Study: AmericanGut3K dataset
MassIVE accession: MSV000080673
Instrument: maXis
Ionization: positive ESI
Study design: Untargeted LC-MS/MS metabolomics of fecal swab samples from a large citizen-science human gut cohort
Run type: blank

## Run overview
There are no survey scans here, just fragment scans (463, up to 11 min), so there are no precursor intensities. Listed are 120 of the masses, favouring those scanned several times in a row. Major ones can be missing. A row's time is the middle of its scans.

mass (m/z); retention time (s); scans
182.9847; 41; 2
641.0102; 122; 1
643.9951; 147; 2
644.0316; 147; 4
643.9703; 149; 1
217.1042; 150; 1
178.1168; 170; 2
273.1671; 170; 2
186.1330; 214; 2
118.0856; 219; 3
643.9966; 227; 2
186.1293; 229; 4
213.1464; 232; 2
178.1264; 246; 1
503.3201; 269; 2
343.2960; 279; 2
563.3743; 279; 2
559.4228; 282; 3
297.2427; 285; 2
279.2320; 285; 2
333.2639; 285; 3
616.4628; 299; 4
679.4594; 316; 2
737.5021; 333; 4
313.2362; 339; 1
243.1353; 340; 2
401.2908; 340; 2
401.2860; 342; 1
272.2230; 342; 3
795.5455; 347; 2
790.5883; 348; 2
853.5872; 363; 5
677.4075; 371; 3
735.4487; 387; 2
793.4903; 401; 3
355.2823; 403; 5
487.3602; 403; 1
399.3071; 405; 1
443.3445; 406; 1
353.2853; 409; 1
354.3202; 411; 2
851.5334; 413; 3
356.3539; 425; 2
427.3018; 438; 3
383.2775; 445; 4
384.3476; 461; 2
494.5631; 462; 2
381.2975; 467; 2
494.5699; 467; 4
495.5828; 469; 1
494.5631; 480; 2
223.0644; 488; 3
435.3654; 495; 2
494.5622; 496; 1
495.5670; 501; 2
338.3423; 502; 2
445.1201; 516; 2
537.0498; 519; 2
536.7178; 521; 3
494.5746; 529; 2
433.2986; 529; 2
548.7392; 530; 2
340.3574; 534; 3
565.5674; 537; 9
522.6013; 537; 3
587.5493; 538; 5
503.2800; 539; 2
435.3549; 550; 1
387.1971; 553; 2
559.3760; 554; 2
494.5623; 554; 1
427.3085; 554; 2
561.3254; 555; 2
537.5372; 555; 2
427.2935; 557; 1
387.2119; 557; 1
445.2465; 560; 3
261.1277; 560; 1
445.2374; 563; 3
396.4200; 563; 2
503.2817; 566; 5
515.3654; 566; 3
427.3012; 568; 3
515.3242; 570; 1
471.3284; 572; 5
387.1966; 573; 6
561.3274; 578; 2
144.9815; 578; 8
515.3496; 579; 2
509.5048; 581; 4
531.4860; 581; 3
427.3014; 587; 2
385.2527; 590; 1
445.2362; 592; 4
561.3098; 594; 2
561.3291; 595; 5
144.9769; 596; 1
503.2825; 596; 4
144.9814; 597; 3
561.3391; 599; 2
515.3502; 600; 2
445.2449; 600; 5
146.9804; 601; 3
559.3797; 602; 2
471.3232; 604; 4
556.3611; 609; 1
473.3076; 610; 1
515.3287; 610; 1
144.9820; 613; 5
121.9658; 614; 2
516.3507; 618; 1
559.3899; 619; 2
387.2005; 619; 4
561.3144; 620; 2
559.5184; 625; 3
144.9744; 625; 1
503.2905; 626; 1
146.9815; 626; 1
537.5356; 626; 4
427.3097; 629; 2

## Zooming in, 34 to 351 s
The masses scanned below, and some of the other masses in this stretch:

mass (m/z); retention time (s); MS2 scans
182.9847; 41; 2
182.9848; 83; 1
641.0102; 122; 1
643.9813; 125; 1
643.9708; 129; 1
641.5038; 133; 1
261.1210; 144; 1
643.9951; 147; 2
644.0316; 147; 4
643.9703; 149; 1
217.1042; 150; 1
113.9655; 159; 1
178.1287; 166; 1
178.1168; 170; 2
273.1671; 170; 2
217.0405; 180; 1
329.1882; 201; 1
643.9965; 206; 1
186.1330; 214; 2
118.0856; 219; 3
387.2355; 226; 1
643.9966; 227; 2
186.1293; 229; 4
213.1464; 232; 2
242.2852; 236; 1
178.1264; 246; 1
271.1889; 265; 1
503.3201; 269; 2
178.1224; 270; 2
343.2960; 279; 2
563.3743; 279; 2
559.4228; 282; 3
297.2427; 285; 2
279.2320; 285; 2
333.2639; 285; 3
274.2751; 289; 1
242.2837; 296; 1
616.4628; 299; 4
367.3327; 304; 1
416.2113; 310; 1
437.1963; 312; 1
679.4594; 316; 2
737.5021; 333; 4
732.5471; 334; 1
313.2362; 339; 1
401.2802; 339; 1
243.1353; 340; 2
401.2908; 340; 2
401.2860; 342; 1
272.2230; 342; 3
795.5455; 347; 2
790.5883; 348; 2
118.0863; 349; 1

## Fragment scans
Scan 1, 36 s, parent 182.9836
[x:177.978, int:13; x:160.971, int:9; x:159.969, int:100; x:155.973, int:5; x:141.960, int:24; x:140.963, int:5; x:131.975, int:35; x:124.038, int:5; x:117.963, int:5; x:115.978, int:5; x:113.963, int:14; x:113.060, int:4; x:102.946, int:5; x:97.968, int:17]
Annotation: Likely inorganic or metal-containing ion.

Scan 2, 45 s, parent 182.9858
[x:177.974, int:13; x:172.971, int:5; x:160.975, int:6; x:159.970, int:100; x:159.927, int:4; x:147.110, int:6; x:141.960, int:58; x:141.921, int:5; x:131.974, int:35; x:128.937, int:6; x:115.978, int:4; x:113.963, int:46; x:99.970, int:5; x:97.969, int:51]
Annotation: Likely inorganic or metal-containing ion.

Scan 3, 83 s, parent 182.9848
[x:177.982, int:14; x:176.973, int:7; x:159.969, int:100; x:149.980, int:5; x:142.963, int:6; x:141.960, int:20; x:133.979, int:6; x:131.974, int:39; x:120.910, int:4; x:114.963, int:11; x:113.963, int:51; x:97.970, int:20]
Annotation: Likely inorganic or metal-containing ion.

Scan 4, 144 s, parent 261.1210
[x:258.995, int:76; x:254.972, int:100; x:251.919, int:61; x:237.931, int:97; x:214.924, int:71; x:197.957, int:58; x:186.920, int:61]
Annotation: Best ion formula, uncertain: C12H18N2NaO3+. This ion alone may not settle the call.

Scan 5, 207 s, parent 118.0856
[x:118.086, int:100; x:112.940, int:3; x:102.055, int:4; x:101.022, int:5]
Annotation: Best ion formula, uncertain: C5H12NO2+.

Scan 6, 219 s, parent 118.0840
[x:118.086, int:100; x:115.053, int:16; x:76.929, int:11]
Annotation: Best ion formula, uncertain: C5H12NO2+.

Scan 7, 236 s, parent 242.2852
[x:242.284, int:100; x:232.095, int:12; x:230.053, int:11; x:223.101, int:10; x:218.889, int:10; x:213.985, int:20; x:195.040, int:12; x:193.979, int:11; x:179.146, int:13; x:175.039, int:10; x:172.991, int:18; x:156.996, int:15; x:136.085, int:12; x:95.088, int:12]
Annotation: Best ion formula, uncertain: C16H36N+. A better scan would help confirm this. Some main peaks are unassigned, so the spectrum may be mixed.

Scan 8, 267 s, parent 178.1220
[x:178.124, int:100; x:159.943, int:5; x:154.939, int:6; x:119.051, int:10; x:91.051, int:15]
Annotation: Ion formula C11H16NO+; adduct and structure open.

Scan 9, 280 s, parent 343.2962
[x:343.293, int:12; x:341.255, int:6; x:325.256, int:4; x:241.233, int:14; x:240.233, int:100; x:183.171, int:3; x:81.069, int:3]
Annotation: Ion formula C19H39N2O3+; adduct and structure open. Likely class: Carboxylic acids and derivatives. A better scan would help confirm this.
Peak formulas, by exact mass: 240.233: C15H30NO+ | 343.293: precursor

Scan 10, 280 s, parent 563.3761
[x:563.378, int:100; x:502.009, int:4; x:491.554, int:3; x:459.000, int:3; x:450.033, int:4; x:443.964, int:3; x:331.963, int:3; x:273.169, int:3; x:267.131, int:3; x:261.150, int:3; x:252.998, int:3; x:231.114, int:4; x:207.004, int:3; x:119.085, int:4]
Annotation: Best ion formula, uncertain: C27H56NaO10+. This ion alone may not settle the call.

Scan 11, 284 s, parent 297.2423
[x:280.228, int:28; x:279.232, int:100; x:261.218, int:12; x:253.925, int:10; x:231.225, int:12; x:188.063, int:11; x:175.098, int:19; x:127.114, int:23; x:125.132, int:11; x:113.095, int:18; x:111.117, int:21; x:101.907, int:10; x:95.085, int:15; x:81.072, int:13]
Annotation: Likely formula C18H32O3 ([M+H]+, ion C18H33O3+).
Peak formulas, by exact mass: 95.085: C7H11+ | 111.117: C8H15+ | 113.095: C7H13O+ | 125.132: C9H17+ | 279.232: C18H31O2+

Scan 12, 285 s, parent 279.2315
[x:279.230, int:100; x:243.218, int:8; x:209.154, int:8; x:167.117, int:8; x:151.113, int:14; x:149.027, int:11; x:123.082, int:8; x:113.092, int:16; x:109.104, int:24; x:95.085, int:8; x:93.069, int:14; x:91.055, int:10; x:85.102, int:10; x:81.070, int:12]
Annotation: Ion formula C18H31O2+; adduct and structure open.

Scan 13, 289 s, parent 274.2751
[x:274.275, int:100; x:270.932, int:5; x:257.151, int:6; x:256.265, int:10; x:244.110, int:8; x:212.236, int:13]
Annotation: Best ion formula, uncertain: C16H36NO2+.

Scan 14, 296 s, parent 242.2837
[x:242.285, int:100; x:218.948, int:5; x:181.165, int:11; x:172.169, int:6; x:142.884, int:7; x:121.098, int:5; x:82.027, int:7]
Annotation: Best ion formula, uncertain: C16H36N+.

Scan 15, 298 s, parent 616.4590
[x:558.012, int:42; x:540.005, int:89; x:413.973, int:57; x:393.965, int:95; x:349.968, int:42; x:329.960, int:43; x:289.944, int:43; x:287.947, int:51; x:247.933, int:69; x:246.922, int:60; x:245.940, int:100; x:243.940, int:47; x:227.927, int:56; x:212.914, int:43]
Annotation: Best ion formula, uncertain: C30H66NO11+. A better scan would help confirm this. Some main peaks are unassigned, so the spectrum may be mixed.

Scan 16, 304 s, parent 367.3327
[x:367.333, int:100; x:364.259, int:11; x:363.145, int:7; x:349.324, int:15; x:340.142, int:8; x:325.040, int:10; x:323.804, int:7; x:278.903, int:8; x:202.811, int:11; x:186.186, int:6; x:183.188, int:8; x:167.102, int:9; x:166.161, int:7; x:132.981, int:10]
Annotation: Best ion formula, uncertain: C22H43N2O2+. A better scan would help confirm this.

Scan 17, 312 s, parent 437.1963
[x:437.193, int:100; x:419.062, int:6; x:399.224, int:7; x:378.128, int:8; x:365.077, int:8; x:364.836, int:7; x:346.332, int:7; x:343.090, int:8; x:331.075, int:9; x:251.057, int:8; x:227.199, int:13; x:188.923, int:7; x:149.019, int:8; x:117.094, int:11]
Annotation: Best ion formula, uncertain: C24H30NaO6+. A better scan would help confirm this.

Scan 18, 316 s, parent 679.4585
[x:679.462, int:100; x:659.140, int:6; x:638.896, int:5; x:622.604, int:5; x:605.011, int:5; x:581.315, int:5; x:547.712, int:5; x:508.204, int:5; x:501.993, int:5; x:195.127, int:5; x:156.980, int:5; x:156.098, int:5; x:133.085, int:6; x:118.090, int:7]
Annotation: Best ion formula, uncertain: C33H68NaO12+. This ion alone may not settle the call.

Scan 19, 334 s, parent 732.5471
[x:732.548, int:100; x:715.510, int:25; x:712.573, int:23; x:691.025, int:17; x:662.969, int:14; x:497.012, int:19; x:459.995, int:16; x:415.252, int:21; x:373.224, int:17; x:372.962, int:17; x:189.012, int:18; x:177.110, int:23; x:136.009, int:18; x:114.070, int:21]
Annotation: Best ion formula, uncertain: C36H78NO13+. A better scan would help confirm this. Some main peaks are unassigned, so the spectrum may be mixed.

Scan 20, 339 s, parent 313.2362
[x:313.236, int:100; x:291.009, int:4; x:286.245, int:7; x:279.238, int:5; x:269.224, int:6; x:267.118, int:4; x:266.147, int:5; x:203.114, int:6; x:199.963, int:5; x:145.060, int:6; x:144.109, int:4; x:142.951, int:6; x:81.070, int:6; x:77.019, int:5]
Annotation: Ion formula C18H33O4+; adduct and structure open. A better scan would help confirm this.

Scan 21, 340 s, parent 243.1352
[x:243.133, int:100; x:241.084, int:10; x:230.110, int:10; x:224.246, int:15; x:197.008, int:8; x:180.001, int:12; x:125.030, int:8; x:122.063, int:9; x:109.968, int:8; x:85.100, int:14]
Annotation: Best ion formula, uncertain: C14H20NaO2+. A better scan would help confirm this.

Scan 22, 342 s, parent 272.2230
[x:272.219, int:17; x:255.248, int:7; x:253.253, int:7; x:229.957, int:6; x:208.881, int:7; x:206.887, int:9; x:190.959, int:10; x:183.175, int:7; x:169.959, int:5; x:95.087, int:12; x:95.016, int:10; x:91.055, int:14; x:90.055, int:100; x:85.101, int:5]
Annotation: Likely formula C15H29NO3 ([M+H]+, ion C15H30NO3+). Likely class: Carboxylic acids and derivatives. A better scan would help confirm this.
Peak formulas, by exact mass: 85.101: C6H13+ | 90.055: C3H8NO2+ | 272.219: precursor

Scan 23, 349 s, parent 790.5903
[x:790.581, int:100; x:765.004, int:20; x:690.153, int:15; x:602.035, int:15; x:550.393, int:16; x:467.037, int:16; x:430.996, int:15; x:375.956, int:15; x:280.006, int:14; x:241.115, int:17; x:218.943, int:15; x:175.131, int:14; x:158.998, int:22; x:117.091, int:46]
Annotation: Best ion formula, uncertain: C39H84NO14+. A better scan would help confirm this. Some main peaks are unassigned, so the spectrum may be mixed.

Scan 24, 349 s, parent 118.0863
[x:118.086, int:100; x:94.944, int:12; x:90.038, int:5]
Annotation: Best ion formula, uncertain: C5H12NO2+. A better scan would help confirm this.

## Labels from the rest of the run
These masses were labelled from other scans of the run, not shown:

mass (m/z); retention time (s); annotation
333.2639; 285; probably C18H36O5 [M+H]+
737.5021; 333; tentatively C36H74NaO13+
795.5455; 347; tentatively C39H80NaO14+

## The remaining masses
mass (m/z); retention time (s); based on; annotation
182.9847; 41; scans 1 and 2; probably an inorganic or metal-containing ion
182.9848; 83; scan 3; probably an inorganic or metal-containing ion
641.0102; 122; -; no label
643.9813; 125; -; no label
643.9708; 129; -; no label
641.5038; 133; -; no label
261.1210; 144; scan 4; tentatively C12H18N2NaO3+
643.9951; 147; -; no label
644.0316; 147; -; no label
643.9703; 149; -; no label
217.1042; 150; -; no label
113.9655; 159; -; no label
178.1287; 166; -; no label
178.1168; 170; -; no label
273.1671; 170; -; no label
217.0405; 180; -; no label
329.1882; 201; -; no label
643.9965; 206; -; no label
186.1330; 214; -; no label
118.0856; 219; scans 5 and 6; tentatively C5H12NO2+
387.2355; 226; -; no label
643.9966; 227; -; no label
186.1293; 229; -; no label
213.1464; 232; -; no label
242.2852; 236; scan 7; tentatively C16H36N+ (the spectrum may be mixed)
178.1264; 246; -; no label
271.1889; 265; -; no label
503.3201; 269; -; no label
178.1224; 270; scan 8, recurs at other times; probably C11H16NO+ (perhaps background, or a peak's tail)
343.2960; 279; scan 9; probably C19H39N2O3+
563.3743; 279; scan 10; tentatively C27H56NaO10+
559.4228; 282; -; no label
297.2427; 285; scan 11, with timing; probably [M+H-2H2O]+ of the molecule that gives 333.2639 (C18H36O5)
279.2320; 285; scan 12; probably C18H31O2+
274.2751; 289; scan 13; tentatively C16H36NO2+
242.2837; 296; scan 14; tentatively C16H36N+
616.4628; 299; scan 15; tentatively C30H66NO11+ (the spectrum may be mixed)
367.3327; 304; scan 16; tentatively C22H43N2O2+
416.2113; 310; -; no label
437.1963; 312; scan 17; tentatively C24H30NaO6+
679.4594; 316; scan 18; tentatively C33H68NaO12+
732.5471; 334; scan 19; tentatively C36H78NO13+ (the spectrum may be mixed)
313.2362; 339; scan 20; probably C18H33O4+
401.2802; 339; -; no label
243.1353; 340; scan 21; tentatively C14H20NaO2+
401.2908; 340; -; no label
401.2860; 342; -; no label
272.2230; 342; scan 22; probably C15H29NO3 [M+H]+
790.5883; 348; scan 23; tentatively C39H84NO14+ (the spectrum may be mixed)
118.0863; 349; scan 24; tentatively C5H12NO2+

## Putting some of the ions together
- At 285 s, 2 masses probably come from one molecule, C18H36O5: 333.2639 [M+H]+ and 297.2427 [M+H-2H2O]+.